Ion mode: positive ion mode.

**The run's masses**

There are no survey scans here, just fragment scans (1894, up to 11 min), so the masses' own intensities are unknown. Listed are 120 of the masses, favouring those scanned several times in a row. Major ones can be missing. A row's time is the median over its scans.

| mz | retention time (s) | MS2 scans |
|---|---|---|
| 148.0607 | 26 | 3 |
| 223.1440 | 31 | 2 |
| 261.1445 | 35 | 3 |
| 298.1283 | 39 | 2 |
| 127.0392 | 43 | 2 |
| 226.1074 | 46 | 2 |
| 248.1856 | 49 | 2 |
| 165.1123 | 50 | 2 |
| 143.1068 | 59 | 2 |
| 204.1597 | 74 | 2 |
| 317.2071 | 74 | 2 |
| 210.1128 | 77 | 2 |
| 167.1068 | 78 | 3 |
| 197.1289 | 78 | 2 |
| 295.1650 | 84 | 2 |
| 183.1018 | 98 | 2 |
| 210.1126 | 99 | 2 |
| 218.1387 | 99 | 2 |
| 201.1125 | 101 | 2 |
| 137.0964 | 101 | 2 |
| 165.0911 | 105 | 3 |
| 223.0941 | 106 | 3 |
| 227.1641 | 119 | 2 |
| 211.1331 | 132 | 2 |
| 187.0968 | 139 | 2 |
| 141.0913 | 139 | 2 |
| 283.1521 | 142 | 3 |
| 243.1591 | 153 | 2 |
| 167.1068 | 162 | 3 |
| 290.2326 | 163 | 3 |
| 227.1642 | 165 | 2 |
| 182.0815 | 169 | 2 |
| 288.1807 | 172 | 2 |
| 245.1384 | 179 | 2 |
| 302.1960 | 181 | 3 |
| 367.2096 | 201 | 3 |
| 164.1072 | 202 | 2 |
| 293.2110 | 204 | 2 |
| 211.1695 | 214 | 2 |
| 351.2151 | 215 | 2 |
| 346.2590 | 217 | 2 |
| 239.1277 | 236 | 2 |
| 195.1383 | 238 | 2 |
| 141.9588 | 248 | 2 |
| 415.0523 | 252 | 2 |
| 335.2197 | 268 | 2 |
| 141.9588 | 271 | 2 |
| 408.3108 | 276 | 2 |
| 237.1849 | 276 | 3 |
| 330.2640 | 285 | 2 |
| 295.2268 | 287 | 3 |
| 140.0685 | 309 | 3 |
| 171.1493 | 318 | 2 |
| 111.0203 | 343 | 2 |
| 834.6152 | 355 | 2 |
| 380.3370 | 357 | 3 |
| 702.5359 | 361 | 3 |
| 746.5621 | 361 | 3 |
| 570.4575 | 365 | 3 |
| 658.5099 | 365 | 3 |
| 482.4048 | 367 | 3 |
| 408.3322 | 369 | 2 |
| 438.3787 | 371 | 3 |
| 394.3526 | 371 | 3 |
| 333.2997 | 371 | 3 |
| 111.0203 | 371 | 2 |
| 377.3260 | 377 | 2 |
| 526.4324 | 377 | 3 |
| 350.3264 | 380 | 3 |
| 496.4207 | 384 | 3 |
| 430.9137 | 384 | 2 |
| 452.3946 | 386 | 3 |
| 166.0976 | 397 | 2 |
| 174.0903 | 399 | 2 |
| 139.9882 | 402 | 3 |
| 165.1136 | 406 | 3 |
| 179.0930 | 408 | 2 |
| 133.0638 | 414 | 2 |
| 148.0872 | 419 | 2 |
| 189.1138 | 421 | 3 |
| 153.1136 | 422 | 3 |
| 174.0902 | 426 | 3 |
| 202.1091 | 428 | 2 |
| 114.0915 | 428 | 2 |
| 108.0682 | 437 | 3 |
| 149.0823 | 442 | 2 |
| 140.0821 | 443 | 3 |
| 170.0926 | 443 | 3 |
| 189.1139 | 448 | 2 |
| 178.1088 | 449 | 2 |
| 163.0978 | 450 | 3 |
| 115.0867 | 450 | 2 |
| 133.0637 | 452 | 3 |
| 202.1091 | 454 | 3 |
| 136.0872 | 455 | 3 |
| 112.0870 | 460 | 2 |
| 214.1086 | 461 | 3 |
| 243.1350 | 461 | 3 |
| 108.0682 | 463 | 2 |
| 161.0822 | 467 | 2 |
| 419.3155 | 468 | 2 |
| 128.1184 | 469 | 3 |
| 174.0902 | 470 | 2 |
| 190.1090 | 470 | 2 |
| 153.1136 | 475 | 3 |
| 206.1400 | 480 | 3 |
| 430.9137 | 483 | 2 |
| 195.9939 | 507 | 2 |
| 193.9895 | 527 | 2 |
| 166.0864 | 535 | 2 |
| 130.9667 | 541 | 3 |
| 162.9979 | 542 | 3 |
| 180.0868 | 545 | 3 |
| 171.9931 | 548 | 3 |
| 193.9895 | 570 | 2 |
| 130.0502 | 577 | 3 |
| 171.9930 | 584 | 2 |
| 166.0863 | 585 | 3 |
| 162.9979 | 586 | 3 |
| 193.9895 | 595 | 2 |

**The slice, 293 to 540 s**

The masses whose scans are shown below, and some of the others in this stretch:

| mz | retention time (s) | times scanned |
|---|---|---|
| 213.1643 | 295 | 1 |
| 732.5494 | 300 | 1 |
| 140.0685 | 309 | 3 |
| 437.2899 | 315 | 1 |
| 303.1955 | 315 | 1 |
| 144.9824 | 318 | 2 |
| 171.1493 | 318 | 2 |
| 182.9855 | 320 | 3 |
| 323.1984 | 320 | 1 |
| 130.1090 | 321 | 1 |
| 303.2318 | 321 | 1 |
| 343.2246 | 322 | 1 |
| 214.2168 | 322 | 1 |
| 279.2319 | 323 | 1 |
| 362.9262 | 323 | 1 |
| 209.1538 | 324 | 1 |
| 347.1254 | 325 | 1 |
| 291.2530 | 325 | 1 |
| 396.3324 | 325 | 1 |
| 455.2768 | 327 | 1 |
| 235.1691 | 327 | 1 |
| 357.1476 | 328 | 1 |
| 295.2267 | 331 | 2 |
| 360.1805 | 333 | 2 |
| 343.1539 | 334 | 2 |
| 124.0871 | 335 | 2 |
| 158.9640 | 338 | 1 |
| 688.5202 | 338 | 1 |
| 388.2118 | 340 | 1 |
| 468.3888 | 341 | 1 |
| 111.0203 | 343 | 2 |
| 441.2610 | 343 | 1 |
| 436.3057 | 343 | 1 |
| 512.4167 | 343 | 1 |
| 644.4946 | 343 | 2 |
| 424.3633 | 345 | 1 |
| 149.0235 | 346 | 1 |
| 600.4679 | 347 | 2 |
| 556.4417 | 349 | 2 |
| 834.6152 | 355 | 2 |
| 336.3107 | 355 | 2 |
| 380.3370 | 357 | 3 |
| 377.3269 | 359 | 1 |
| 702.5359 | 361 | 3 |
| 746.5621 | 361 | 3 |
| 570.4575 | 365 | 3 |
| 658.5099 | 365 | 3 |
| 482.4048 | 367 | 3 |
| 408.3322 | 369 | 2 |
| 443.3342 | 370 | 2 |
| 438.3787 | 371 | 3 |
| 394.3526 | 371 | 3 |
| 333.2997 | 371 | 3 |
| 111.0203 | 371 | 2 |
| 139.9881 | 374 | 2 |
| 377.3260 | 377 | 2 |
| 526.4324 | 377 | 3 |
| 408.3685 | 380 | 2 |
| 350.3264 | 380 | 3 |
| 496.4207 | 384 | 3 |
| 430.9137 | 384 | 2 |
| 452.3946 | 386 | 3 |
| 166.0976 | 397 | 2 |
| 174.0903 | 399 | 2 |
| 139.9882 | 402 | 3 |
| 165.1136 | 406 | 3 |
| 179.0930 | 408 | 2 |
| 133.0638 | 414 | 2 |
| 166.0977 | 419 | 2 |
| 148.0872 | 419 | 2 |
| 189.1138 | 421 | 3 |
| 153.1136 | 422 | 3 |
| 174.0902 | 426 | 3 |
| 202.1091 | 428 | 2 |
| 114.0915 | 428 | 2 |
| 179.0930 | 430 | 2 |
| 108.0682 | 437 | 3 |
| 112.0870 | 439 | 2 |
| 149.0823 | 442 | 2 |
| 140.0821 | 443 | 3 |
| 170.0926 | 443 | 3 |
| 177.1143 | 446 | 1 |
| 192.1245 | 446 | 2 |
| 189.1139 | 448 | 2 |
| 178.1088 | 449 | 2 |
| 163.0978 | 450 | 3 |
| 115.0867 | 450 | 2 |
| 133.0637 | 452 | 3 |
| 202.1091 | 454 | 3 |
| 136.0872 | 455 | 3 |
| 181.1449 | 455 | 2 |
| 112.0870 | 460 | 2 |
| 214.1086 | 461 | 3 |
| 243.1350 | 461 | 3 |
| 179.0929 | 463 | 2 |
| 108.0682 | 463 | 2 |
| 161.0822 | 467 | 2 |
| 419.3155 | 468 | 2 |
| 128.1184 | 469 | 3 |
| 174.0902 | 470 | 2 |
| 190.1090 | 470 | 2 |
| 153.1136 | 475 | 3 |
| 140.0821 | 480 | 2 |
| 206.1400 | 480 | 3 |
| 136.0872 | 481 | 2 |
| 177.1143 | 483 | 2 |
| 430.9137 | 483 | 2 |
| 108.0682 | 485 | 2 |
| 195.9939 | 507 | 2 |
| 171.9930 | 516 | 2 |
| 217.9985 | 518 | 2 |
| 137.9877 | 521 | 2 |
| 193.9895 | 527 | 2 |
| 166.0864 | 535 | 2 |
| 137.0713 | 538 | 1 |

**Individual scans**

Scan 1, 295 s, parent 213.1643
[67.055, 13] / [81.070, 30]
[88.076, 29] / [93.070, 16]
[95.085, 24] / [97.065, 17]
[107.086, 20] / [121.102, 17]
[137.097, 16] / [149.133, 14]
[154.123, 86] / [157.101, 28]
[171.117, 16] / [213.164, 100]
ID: The ion is C16H21+. A better scan would help confirm this. Estimated probability 0.94.
Annotated peaks: 67.055 = C5H7+; 81.070 = C6H9+; 93.070 = C7H9+; 95.085 = C7H11+; 107.086 = C8H11+; 121.102 = C9H13+ (loss of C7H8); 149.133 = C11H17+ (loss of C5H4); 157.101 = C12H13+ (loss of C4H8); 171.117 = C13H15+ (loss of C3H6); 213.164 = C16H21+ (precursor)

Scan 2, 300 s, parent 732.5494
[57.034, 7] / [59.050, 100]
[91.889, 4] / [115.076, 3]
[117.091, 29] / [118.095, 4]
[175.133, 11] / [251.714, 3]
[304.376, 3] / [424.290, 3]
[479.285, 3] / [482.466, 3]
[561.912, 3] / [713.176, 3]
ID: [M+NH4]+ of C36H74O13: PPG (12), CC(O)COC(C)COC(C)COC(C)COC(C)COC(C)COC(C)COC(C)COC(C)COC(C)COC(C)COC(C)CO. Estimated probability 0.92.
Annotated peaks: 57.034 = C3H5O+; 59.050 = C3H7O+; 117.091 = C6H13O2+; 175.133 = C9H19O3+
Possible structures for C36H74O13 [M+NH4]+ (probability): PPG (12), CC(O)COC(C)COC(C)COC(C)COC(C)COC(C)COC(C)COC(C)COC(C)COC(C)COC(C)COC(C)CO, p=0.92; other, p=0.08

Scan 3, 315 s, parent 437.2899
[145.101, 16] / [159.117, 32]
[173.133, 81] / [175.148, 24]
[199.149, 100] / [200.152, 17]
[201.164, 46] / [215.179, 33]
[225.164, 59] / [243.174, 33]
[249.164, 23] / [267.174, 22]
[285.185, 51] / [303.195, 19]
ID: Level 2: Simvastatin acid | C25H40O6 | [M+H]+ | C(CC1C(C)C=CC2=CC(C)CC(OC(=O)C(C)(C)CC)C21)C(O)CC(O)CC(=O)O.
Annotated peaks: 145.101 = C11H13+; 159.117 = C12H15+; 173.133 = C13H17+; 175.148 = C13H19+; 199.149 = C15H19+; 201.164 = C15H21+; 215.179 = C16H23+; 225.164 = C17H21+; 243.174 = C17H23O+; 303.195 = C19H27O3+

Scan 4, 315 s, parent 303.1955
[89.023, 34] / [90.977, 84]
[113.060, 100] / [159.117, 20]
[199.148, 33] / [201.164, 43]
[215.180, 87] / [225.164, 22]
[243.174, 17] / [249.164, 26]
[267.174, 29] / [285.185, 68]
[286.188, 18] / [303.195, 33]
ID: The ion is C19H27O3+. Estimated probability 1.00.
Annotated peaks: 89.023 = C3H5O3+; 113.060 = C6H9O2+; 159.117 = C12H15+; 199.148 = C15H19+; 201.164 = C15H21+; 215.180 = C16H23+ (loss of C3H4O3); 225.164 = C17H21+ (loss of C2H6O3); 243.174 = C17H23O+ (loss of C2H4O2); 249.164 = C19H21+ (loss of 3 H2O); 267.174 = C19H23O+ (loss of 2 H2O); 285.185 = C19H25O2+ (loss of H2O); 303.195 = C19H27O3+ (precursor)

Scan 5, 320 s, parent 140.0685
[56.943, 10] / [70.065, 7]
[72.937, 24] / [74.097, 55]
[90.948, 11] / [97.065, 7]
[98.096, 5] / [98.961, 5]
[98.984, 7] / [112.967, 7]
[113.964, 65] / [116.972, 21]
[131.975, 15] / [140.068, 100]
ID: By mass alone: 70.065 C4H8N+.

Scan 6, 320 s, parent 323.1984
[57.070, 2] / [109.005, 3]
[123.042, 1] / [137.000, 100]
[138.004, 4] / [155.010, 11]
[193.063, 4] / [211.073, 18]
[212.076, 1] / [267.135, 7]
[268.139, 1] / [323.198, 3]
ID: [M+H]+ of C15H31O5P, probably butyl 3-dibutoxyphosphorylpropanoate, CCCCOC(=O)CCP(=O)(OCCCC)OCCCC. Estimated probability 0.73.
Annotated peaks: 137.000 = C3H6O4P+; 155.010 = C3H8O5P+; 211.073 = C7H16O5P+; 267.135 = C11H24O5P+ (loss of C4H8); 323.198 = C15H32O5P+ (precursor)
Possible structures for C15H31O5P [M+H]+ (probability): butyl 3-dibutoxyphosphorylpropanoate, CCCCOC(=O)CCP(=O)(OCCCC)OCCCC, p=0.73; other, p=0.27

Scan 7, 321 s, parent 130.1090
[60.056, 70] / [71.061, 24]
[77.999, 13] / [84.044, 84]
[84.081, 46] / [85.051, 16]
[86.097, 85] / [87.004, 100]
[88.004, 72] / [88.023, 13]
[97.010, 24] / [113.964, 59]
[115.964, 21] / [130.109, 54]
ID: Ion C4H12N5+, likely [M+H]+ of C4H11N5; structure open. Much of the strong signal is not assigned to this ion.

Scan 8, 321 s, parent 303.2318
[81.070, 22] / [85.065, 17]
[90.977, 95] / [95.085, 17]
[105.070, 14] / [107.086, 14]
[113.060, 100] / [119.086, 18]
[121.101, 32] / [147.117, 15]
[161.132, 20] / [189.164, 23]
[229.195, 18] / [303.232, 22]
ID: The ion is C20H31O2+. Estimated probability 1.00.
Annotated peaks: 81.070 = C6H9+; 85.065 = C5H9O+; 95.085 = C7H11+; 105.070 = C8H9+; 107.086 = C8H11+; 113.060 = C6H9O2+; 119.086 = C9H11+; 121.101 = C9H13+; 147.117 = C11H15+; 161.132 = C12H17+; 189.164 = C14H21+; 229.195 = C17H25+ (loss of C3H6O2); 303.232 = C20H31O2+ (precursor)

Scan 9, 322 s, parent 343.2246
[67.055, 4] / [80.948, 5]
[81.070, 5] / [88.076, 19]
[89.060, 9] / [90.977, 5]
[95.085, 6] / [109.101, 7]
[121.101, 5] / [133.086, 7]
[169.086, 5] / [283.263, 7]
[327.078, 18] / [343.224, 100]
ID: Best ion formula, uncertain: C20H32NaO3+. A better scan would help confirm this.

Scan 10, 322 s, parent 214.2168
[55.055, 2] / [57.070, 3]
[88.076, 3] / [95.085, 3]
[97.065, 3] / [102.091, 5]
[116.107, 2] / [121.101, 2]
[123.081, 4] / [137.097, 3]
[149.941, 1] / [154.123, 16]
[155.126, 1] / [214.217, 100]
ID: Best ion formula, uncertain: C13H28NO+. A better scan would help confirm this.

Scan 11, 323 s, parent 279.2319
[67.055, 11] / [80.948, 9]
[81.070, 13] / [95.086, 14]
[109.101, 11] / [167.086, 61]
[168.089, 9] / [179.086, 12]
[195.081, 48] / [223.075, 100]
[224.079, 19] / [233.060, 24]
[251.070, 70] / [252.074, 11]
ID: The ion is C18H31O2+. A better scan would help confirm this. Much of the strong signal is not assigned to this ion.

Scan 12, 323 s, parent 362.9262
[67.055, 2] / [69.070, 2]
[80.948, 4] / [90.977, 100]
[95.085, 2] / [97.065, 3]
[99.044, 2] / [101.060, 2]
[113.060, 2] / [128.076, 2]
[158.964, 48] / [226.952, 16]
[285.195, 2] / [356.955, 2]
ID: Reads as salt cluster ion. Estimated probability 0.94.

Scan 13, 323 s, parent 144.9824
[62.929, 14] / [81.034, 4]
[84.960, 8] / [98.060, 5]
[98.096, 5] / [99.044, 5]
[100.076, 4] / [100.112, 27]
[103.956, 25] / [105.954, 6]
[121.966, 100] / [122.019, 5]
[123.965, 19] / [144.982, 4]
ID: Reads as inorganic or metal-containing ion. A better scan would help confirm this. Estimated probability 0.78.

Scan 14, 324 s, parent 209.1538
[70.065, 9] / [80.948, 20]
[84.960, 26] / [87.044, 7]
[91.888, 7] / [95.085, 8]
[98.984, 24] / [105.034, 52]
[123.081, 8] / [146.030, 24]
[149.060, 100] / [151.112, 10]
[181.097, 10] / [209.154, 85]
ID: Best ion formula, uncertain: C13H21O2+. Much of the strong signal is not assigned to this ion.

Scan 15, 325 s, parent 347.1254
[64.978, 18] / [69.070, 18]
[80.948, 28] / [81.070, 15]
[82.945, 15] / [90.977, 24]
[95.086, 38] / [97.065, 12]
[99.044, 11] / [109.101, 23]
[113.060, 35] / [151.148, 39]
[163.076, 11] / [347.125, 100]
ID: Best ion formula, uncertain: C20H20NaO4+. This ion alone may not settle the call.

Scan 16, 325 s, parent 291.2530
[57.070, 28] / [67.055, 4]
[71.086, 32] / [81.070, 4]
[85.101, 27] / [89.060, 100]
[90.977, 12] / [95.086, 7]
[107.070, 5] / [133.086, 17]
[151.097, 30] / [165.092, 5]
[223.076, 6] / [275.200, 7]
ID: [M+H]+ of C16H34O4; a weak lead is 2-[2-(2-decoxyethoxy)ethoxy]ethanol, CCCCCCCCCCOCCOCCOCCO or something close to it. Estimated probability 0.66. Likely class: Organooxygen compounds.
Annotated peaks: 57.070 = C4H9+; 67.055 = C5H7+; 71.086 = C5H11+; 81.070 = C6H9+; 85.101 = C6H13+; 95.086 = C7H11+; 107.070 = C4H11O3+; 151.097 = C6H15O4+

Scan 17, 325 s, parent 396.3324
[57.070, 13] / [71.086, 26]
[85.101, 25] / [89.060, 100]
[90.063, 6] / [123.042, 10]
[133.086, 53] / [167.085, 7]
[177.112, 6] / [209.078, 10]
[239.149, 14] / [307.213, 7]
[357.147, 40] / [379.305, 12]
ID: [M+NH4]+ of C20H42O6; a weak lead is 2-[2-[2-[2-(2-decoxyethoxy)ethoxy]ethoxy]ethoxy]ethanol, CCCCCCCCCCOCCOCCOCCOCCOCCO or something close to it. Estimated probability 0.64. Likely class: Organooxygen compounds.
Annotated peaks: 57.070 = C4H9+; 71.086 = C5H11+; 85.101 = C6H13+; 89.060 = C4H9O2+; 133.086 = C6H13O3+; 177.112 = C8H17O4+; 239.149 = C10H23O6+; 379.305 = C20H43O6+ (loss of NH3)

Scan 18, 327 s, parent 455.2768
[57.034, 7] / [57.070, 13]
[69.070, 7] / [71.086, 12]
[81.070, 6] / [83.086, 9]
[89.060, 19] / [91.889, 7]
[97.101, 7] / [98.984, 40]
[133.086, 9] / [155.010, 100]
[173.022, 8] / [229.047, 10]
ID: Ion C21H44O8P+, likely [M+H]+ of C21H43O8P; structure open. Estimated probability 0.94.
Annotated peaks: 57.034 = C3H5O+; 57.070 = C4H9+; 69.070 = C5H9+; 71.086 = C5H11+; 81.070 = C6H9+; 83.086 = C6H11+; 89.060 = C4H9O2+; 97.101 = C7H13+; 98.984 = H4O4P+; 133.086 = C6H13O3+; 155.010 = C3H8O5P+; 173.022 = C3H10O6P+; 229.047 = C6H14O7P+

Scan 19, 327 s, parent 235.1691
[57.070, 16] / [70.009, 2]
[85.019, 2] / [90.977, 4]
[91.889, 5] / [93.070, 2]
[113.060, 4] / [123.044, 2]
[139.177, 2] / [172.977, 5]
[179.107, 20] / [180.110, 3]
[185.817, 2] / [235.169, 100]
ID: [M+H]+ of C15H22O2, probably 3,5-Ditert-butyl-4-hydroxybenzaldehyde, CC(C)(C)c1cc(C=O)cc(C(C)(C)C)c1O. Estimated probability 0.82.
Annotated peaks: 57.070 = C4H9+ from *C(C)(C)C; 93.070 = C7H9+; 113.060 = C6H9O2+; 123.044 = C7H7O2+; 179.107 = C11H15O2+ from *c1cc(C=O)cc(C(C)(C)C)c1O; 235.169 = C15H23O2+ (precursor)
Possible structures for C15H22O2 [M+H]+ (probability): 3,5-Ditert-butyl-4-hydroxybenzaldehyde, CC(C)(C)c1cc(C=O)cc(C(C)(C)C)c1O, p=0.82; 3,5-Di-tert-butylsalicylaldehyde, CC(C)(C)c1cc(C=O)c(O)c(C(C)(C)C)c1, p=0.08; other, p=0.10

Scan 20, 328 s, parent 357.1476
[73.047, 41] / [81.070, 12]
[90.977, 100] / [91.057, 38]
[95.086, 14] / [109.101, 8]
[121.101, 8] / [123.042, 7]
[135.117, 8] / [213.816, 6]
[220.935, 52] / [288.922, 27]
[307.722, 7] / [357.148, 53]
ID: By mass alone: 135.117 C10H15+, 121.101 C9H13+, 109.101 C8H13+, 95.086 C7H11+, 81.070 C6H9+.

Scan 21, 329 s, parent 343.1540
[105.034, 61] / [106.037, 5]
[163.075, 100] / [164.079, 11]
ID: [M+H]+ of C20H22O5; best candidate, uncertain: Di(propylene glycol) dibenzoate, CC(COCC(C)OC(=O)c1ccccc1)OC(=O)c1ccccc1. Estimated probability 0.61. Likely class: Benzene and substituted derivatives.
Annotated peaks: 105.034 = C7H5O+; 163.075 = C10H11O2+
Possible structures for C20H22O5 [M+H]+ (probability): Di(propylene glycol) dibenzoate, CC(COCC(C)OC(=O)c1ccccc1)OC(=O)c1ccccc1, p=0.61; 2-(2-benzoyloxypropoxy)propyl benzoate, CC(COC(=O)c1ccccc1)OCC(C)OC(=O)c1ccccc1, p=0.11; 3-(3-benzoyloxypropoxy)propyl benzoate, O=C(OCCCOCCCOC(=O)c1ccccc1)c1ccccc1, p=0.10; 2-(1-benzoyloxypropan-2-yloxy)propyl benzoate, CC(COC(=O)c1ccccc1)OC(C)COC(=O)c1ccccc1, p=0.09; other, p=0.09

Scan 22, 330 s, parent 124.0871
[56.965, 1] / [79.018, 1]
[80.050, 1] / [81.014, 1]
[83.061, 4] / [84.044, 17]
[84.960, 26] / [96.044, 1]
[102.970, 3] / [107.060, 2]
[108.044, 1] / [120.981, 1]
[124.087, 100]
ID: Best ion formula, uncertain: C6H10N3+. Possibly formed in the source.

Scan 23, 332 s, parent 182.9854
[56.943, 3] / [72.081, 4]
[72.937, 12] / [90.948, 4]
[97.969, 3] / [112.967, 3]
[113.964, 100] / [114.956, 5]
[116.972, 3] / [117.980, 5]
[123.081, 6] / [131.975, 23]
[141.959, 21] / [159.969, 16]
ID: Reads as inorganic or metal-containing ion. Estimated probability 0.80.

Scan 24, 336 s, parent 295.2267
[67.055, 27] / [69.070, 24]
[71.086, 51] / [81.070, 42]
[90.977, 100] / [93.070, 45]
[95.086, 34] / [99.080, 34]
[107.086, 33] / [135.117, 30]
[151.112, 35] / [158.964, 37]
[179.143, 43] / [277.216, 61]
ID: The ion is C18H31O3+. Estimated probability 1.00.
Annotated peaks: 67.055 = C5H7+; 69.070 = C5H9+; 71.086 = C5H11+; 81.070 = C6H9+; 93.070 = C7H9+; 95.086 = C7H11+; 99.080 = C6H11O+; 107.086 = C8H11+; 135.117 = C10H15+; 151.112 = C10H15O+; 179.143 = C12H19O+; 277.216 = C18H29O2+ (loss of H2O)

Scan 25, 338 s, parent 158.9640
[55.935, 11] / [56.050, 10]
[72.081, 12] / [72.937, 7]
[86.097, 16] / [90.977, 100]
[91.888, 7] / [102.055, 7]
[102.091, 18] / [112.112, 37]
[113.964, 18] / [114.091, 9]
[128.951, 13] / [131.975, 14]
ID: Reads as salt cluster ion. A better scan would help confirm this. Estimated probability 0.78.

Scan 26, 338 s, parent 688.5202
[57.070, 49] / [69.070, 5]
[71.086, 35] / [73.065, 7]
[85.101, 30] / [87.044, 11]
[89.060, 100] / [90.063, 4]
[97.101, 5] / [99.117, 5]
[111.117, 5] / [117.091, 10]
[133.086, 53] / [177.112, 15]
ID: [M+NH4]+ of C34H70O12; a weak lead is CCCCCCCCCCCCOCCOCCOCCOCCOCCOCCOCCOCCOCCOCCOCCO or something close to it. Estimated probability 0.57. Likely class: Organooxygen compounds.
Annotated peaks: 57.070 = C4H9+; 69.070 = C5H9+; 71.086 = C5H11+; 73.065 = C4H9O+; 85.101 = C6H13+; 87.044 = C4H7O2+; 89.060 = C4H9O2+; 97.101 = C7H13+; 99.117 = C7H15+; 111.117 = C8H15+; 117.091 = C6H13O2+; 133.086 = C6H13O3+; 177.112 = C8H17O4+

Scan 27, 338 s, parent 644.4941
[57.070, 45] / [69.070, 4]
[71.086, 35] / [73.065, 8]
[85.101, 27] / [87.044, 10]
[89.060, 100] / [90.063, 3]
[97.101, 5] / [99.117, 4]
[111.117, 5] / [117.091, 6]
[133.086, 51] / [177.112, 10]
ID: [M+NH4]+ of C32H66O11; a weak lead is CCCCCCCCCCCCOCCOCCOCCOCCOCCOCCOCCOCCOCCOCCO or something close to it. Estimated probability 0.54.
Annotated peaks: 57.070 = C4H9+; 69.070 = C5H9+; 71.086 = C5H11+; 73.065 = C4H9O+; 85.101 = C6H13+; 87.044 = C4H7O2+; 89.060 = C4H9O2+; 97.101 = C7H13+; 111.117 = C8H15+; 117.091 = C6H13O2+; 133.086 = C6H13O3+; 177.112 = C8H17O4+

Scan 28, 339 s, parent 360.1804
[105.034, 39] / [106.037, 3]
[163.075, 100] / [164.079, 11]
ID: Elutes with scan 21, and the two masses fit one molecule, C20H22O5, as [M+H]+ there and [M+NH4]+ here. [M+NH4]+ of C20H22O5; best candidate, uncertain: Di(propylene glycol) dibenzoate, CC(COCC(C)OC(=O)c1ccccc1)OC(=O)c1ccccc1. Estimated probability 0.63.
Annotated peaks: 105.034 = C7H5O+; 163.075 = C10H11O2+
Possible structures for C20H22O5 [M+NH4]+ (probability): Di(propylene glycol) dibenzoate, CC(COCC(C)OC(=O)c1ccccc1)OC(=O)c1ccccc1, p=0.63; 2-(2-benzoyloxypropoxy)propyl benzoate, CC(COC(=O)c1ccccc1)OCC(C)OC(=O)c1ccccc1, p=0.14; 2-(1-benzoyloxypropan-2-yloxy)propyl benzoate, CC(COC(=O)c1ccccc1)OC(C)COC(=O)c1ccccc1, p=0.06; 3-(3-benzoyloxypropoxy)propyl benzoate, O=C(OCCCOCCCOC(=O)c1ccccc1)c1ccccc1, p=0.04; other, p=0.13

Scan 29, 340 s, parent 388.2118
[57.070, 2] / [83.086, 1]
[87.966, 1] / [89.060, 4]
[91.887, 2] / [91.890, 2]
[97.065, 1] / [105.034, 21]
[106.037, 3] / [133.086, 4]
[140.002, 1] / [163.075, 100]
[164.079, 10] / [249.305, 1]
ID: Best ion formula, uncertain: C22H30NO5+. Estimated probability 0.90.
Annotated peaks: 105.034 = C7H5O+; 163.075 = C10H11O2+

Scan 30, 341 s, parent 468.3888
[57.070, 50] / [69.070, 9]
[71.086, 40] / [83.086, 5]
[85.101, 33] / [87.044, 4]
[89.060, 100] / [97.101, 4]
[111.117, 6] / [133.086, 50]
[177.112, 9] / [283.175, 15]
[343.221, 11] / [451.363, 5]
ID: [M+NH4]+ of C24H50O7; a weak lead is Hexaethylene glycol monododecyl ether, CCCCCCCCCCCCOCCOCCOCCOCCOCCOCCO or something close to it. Estimated probability 0.56.
Annotated peaks: 57.070 = C4H9+; 69.070 = C5H9+; 71.086 = C5H11+; 83.086 = C6H11+; 85.101 = C6H13+; 111.117 = C8H15+; 283.175 = C12H27O7+; 451.363 = C24H51O7+ (loss of NH3)

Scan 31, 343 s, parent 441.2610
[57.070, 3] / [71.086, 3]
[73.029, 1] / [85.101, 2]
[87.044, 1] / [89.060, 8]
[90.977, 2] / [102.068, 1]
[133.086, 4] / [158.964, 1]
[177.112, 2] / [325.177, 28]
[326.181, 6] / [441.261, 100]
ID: [M+Na]+ of C25H38O5; best candidate, uncertain: Simvastatin, CCC(C)(C)C(=O)OC1CC(C)C=C2C=CC(C)C(CCC3CC(O)CC(=O)O3)C21. Estimated probability 0.55.
Annotated peaks: 57.070 = C4H9+; 71.086 = C5H11+; 85.101 = C6H13+; 325.177 = C19H26NaO3+; 441.261 = C25H38NaO5+ (precursor)
Possible structures for C25H38O5 [M+Na]+ (probability): Simvastatin, CCC(C)(C)C(=O)OC1CC(C)C=C2C=CC(C)C(CCC3CC(O)CC(=O)O3)C21, p=0.55; CCC(CC)C(=O)OC1CC(C)C=C2C=CC(C)C(CCC3CC(O)CC(=O)O3)C21, p=0.12; CCC(C)(C)C(=O)OC1CC(C)C=C2C=CCC(C)(CCC3CC(O)CC(=O)O3)C21, p=0.05; other, p=0.28

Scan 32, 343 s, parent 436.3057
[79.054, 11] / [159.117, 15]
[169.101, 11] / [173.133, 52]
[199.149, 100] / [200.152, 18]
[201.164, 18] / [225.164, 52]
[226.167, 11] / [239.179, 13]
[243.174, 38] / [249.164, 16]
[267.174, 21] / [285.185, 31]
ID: Elutes with scan 31, and the two masses fit one molecule, C25H38O5, as [M+Na]+ there and [M+NH4]+ here. Putatively Simvastatin (C25H38O5, [M+NH4]+): CCC(C)(C)C(=O)OC1CC(C)C=C2C=CC(C)C(CCC3CC(O)CC(=O)O3)C21.
Annotated peaks: 79.054 = C6H7+; 159.117 = C12H15+; 169.101 = C13H13+; 173.133 = C13H17+; 199.149 = C15H19+; 201.164 = C15H21+; 225.164 = C17H21+; 239.179 = C18H23+; 243.174 = C17H23O+

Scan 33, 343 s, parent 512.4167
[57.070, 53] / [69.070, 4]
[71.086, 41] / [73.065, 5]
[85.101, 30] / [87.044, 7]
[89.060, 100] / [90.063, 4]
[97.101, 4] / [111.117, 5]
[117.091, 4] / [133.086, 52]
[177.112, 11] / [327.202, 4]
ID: [M+NH4]+ of C26H54O8; a weak lead is Dodecylheptaglycol, CCCCCCCCCCCCOCCOCCOCCOCCOCCOCCOCCO or something close to it. Estimated probability 0.54.
Annotated peaks: 57.070 = C4H9+; 69.070 = C5H9+; 71.086 = C5H11+; 73.065 = C4H9O+; 85.101 = C6H13+; 87.044 = C4H7O2+; 89.060 = C4H9O2+; 97.101 = C7H13+; 111.117 = C8H15+; 133.086 = C6H13O3+; 177.112 = C8H17O4+

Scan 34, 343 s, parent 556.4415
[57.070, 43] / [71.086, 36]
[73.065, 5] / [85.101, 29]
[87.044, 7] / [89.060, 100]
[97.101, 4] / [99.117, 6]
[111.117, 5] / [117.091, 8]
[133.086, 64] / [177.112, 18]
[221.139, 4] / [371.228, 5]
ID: Likely Octaethylene glycol monododecyl ether, CCCCCCCCCCCCOCCOCCOCCOCCOCCOCCOCCOCCO or a close isomer (C28H58O9, [M+NH4]+). Estimated probability 0.74.
Annotated peaks: 57.070 = C4H9+; 71.086 = C5H11+; 73.065 = C4H9O+; 85.101 = C6H13+; 87.044 = C4H7O2+; 89.060 = C4H9O2+; 97.101 = C7H13+; 99.117 = C7H15+; 111.117 = C8H15+; 117.091 = C6H13O2+; 133.086 = C6H13O3+; 177.112 = C8H17O4+; 371.228 = C16H35O9+

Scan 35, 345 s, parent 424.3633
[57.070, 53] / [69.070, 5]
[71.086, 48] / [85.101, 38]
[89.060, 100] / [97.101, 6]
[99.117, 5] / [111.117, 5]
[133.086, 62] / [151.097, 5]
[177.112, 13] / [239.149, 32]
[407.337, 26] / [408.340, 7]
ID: [M+NH4]+ of C22H46O6; a weak lead is Laureth-5, CCCCCCCCCCCCOCCOCCOCCOCCOCCO or something close to it. Estimated probability 0.69.
Annotated peaks: 57.070 = C4H9+; 69.070 = C5H9+; 71.086 = C5H11+; 85.101 = C6H13+; 97.101 = C7H13+; 99.117 = C7H15+; 111.117 = C8H15+; 151.097 = C6H15O4+; 239.149 = C10H23O6+; 407.337 = C22H47O6+ (loss of NH3)

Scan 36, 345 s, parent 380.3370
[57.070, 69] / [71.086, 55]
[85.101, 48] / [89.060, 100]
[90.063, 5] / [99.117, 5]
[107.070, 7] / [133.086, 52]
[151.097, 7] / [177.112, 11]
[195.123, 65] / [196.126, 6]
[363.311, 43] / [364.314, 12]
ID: Likely 3,6,9,12-Tetraoxatetracosan-1-ol, CCCCCCCCCCCCOCCOCCOCCOCCO or a close isomer (C20H42O5, [M+NH4]+). Estimated probability 0.79.
Annotated peaks: 57.070 = C4H9+; 71.086 = C5H11+; 85.101 = C6H13+; 99.117 = C7H15+; 107.070 = C4H11O3+; 151.097 = C6H15O4+; 195.123 = C8H19O5+; 363.311 = C20H43O5+ (loss of NH3)

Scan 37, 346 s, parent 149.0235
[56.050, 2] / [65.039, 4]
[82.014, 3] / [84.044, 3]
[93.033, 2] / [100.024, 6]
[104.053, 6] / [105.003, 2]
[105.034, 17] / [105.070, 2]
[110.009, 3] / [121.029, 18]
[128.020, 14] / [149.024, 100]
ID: The ion is C8H5O3+.

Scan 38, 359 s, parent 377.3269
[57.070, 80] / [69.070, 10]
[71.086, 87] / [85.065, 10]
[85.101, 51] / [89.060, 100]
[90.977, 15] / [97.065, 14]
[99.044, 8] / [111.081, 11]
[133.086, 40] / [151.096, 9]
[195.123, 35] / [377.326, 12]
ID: [M+H]+ of C21H44O5; a weak lead is 2-[2-[2-(2-tridecoxyethoxy)ethoxy]ethoxy]ethanol, CCCCCCCCCCCCCOCCOCCOCCOCCO or something close to it. Estimated probability 0.55.
Annotated peaks: 57.070 = C4H9+; 69.070 = C5H9+; 71.086 = C5H11+; 85.065 = C5H9O+; 85.101 = C6H13+; 97.065 = C6H9O+; 99.044 = C5H7O2+; 111.081 = C7H11O+; 151.096 = C6H15O4+; 195.123 = C8H19O5+; 377.326 = C21H45O5+ (precursor)

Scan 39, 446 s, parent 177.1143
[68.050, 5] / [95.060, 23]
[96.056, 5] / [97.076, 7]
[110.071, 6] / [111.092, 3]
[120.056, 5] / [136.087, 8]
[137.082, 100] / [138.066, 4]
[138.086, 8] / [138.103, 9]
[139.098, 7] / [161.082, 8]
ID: By mass alone: 161.082 C8H9N4+, 137.082 C6H9N4+, 136.087 C7H10N3+, 120.056 C6H6N3+, 110.071 C5H8N3+, 97.076 C5H9N2+, 96.056 C4H6N3+, 95.060 C5H7N2+.

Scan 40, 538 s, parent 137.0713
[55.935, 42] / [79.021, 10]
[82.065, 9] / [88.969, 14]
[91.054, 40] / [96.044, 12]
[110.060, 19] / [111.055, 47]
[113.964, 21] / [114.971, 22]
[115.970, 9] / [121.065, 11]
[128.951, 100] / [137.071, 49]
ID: Best ion formula, uncertain: C7H9N2O+. This ion alone may not settle the call.

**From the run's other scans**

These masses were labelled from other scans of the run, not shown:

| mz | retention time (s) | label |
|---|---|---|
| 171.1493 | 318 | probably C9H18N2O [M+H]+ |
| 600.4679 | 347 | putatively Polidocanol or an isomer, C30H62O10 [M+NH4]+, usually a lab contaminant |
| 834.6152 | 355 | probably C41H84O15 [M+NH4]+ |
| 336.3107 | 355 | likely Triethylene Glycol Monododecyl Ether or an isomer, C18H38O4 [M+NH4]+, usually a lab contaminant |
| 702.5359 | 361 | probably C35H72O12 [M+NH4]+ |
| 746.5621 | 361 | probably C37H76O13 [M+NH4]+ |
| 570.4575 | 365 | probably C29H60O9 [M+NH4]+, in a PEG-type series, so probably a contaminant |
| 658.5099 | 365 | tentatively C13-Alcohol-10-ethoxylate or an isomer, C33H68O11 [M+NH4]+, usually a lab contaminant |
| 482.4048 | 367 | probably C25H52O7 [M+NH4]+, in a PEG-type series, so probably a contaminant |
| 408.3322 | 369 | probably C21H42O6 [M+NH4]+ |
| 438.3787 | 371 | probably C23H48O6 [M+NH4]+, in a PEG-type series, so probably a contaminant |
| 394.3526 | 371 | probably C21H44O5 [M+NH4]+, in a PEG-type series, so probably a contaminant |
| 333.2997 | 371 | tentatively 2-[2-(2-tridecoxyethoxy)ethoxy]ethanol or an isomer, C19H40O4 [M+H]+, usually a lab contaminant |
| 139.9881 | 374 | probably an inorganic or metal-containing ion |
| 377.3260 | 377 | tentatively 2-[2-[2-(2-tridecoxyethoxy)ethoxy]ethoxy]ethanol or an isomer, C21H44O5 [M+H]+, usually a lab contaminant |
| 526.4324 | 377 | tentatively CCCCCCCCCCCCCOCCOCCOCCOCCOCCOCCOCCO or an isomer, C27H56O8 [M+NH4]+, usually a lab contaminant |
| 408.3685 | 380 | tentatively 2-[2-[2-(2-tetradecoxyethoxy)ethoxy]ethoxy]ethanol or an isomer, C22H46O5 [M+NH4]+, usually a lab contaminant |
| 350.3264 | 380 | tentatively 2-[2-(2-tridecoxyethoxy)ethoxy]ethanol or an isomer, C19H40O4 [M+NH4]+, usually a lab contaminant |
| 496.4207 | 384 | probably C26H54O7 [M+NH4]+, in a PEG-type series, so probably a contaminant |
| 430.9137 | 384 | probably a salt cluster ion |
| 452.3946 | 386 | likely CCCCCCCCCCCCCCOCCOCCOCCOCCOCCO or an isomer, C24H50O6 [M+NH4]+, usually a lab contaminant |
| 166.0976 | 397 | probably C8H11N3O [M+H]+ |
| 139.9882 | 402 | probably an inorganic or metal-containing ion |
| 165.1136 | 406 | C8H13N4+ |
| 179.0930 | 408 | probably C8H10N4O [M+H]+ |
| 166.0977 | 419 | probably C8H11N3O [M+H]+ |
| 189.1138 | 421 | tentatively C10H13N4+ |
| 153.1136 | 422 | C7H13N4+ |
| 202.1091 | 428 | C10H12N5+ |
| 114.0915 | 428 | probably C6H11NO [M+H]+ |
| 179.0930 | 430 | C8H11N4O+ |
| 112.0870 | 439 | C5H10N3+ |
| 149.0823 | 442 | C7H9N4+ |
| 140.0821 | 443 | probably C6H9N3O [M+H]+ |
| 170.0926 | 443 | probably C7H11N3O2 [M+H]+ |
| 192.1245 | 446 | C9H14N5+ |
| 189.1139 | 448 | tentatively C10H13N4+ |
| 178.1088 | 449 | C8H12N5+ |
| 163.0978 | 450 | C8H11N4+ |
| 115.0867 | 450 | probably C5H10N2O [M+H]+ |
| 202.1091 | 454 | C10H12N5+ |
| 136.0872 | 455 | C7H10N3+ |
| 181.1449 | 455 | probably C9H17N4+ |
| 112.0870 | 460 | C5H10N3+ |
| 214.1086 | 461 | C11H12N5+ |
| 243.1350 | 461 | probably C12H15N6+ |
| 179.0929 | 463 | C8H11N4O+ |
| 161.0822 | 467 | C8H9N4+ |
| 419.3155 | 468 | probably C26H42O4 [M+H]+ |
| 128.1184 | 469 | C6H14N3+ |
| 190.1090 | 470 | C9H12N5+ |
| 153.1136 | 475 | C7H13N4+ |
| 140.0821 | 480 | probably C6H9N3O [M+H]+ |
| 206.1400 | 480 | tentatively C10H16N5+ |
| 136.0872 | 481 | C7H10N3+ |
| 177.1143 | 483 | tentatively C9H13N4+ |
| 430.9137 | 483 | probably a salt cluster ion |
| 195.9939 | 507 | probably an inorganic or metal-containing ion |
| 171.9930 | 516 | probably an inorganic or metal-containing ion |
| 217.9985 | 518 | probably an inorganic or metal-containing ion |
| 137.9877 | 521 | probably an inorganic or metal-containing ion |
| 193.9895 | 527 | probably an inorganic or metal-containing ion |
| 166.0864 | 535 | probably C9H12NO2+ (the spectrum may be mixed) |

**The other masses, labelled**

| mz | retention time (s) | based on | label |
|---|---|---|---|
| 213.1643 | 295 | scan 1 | probably C16H21+ |
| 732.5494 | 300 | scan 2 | PPG (12), C36H74O13 [M+NH4]+, usually a lab contaminant |
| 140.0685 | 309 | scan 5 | unassigned |
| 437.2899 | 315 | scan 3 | putatively Simvastatin acid, C25H40O6 [M+H]+ |
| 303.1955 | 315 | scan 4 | C19H27O3+ |
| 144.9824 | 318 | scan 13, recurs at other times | probably an inorganic or metal-containing ion (perhaps background, or a peak's tail) |
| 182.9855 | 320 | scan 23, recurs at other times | probably an inorganic or metal-containing ion (perhaps background, or a peak's tail) |
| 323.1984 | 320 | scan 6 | likely butyl 3-dibutoxyphosphorylpropanoate, C15H31O5P [M+H]+, usually a lab contaminant |
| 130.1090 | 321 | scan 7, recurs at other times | probably C4H11N5 [M+H]+ (the spectrum may be mixed) (perhaps background, or a peak's tail) |
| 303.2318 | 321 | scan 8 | C20H31O2+ |
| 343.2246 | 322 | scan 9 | tentatively C20H32NaO3+ |
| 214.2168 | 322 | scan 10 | tentatively C13H28NO+ |
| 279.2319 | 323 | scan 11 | probably C18H31O2+ (the spectrum may be mixed) |
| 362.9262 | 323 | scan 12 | probably a salt cluster ion |
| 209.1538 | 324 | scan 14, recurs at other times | tentatively C13H21O2+ (the spectrum may be mixed) (perhaps background, or a peak's tail) |
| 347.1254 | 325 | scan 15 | tentatively C20H20NaO4+ |
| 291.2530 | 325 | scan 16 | tentatively 2-[2-(2-decoxyethoxy)ethoxy]ethanol or an isomer, C16H34O4 [M+H]+, usually a lab contaminant |
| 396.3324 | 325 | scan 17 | tentatively 2-[2-[2-[2-(2-decoxyethoxy)ethoxy]ethoxy]ethoxy]ethanol or an isomer, C20H42O6 [M+NH4]+, usually a lab contaminant |
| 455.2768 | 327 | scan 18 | probably C21H43O8P [M+H]+ |
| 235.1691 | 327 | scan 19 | likely 3,5-Ditert-butyl-4-hydroxybenzaldehyde, C15H22O2 [M+H]+, usually a lab contaminant |
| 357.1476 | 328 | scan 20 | unassigned |
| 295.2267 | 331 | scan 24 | C18H31O3+ |
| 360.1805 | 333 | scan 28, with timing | probably [M+NH4]+ of the molecule that gives 343.1539 (tentatively Di(propylene glycol) dibenzoate), usually a lab contaminant |
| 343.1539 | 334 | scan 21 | tentatively Di(propylene glycol) dibenzoate, C20H22O5 [M+H]+, usually a lab contaminant |
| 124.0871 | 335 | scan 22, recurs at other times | tentatively C6H10N3+ (perhaps background, or a peak's tail) |
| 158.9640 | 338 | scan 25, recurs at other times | probably a salt cluster ion (perhaps background, or a peak's tail) |
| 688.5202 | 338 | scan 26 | tentatively CCCCCCCCCCCCOCCOCCOCCOCCOCCOCCOCCOCCOCCOCCOCCO or an isomer, C34H70O12 [M+NH4]+, usually a lab contaminant |
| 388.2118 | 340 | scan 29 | tentatively C22H30NO5+ |
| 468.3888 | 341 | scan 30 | tentatively Hexaethylene glycol monododecyl ether or an isomer, C24H50O7 [M+NH4]+, usually a lab contaminant |
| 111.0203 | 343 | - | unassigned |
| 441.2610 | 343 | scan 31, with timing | probably [M+Na]+ of the molecule that gives 436.3057 (putatively Simvastatin) |
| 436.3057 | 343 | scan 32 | putatively Simvastatin, C25H38O5 [M+NH4]+ |
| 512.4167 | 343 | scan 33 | tentatively Dodecylheptaglycol or an isomer, C26H54O8 [M+NH4]+, usually a lab contaminant |
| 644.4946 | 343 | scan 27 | tentatively CCCCCCCCCCCCOCCOCCOCCOCCOCCOCCOCCOCCOCCOCCO or an isomer, C32H66O11 [M+NH4]+, usually a lab contaminant |
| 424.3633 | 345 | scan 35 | tentatively Laureth-5 or an isomer, C22H46O6 [M+NH4]+, usually a lab contaminant |
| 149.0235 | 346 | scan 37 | probably C8H5O3+ |
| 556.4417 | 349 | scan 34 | likely Octaethylene glycol monododecyl ether or an isomer, C28H58O9 [M+NH4]+, usually a lab contaminant |
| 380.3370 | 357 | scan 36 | likely 3,6,9,12-Tetraoxatetracosan-1-ol or an isomer, C20H42O5 [M+NH4]+, usually a lab contaminant |
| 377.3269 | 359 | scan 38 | tentatively 2-[2-[2-(2-tridecoxyethoxy)ethoxy]ethoxy]ethanol or an isomer, C21H44O5 [M+H]+, usually a lab contaminant |
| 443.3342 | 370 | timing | probably [M+Na]+ of the molecule that gives 438.3787 (C23H48O6), in a PEG-type series, so probably a contaminant |
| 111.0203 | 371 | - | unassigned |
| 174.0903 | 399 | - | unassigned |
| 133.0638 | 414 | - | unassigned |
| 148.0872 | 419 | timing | probably [M+H-H2O]+ of the molecule that gives 166.0977 (C8H11N3O) |
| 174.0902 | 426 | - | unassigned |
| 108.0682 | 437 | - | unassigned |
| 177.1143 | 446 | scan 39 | unassigned |
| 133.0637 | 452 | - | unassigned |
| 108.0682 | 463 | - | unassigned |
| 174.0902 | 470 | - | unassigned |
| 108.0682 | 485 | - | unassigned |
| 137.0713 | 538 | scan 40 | tentatively C7H9N2O+ |

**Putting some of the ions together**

- At 334 s, 2 masses probably come from one molecule, tentatively Di(propylene glycol) dibenzoate (C20H22O5), usually a lab contaminant: 343.1539 [M+H]+ and 360.1805 [M+NH4]+.
- At 343 s, 2 masses probably come from one molecule, putatively Simvastatin (C25H38O5): 436.3057 [M+NH4]+ and 441.2610 [M+Na]+.
- At 371 s, 2 masses probably come from one molecule, C23H48O6, in a PEG-type series, so probably a contaminant: 438.3787 [M+NH4]+ and 443.3342 [M+Na]+.
- At 419 s, 2 masses probably come from one molecule, C8H11N3O: 166.0977 [M+H]+ and 148.0872 [M+H-H2O]+.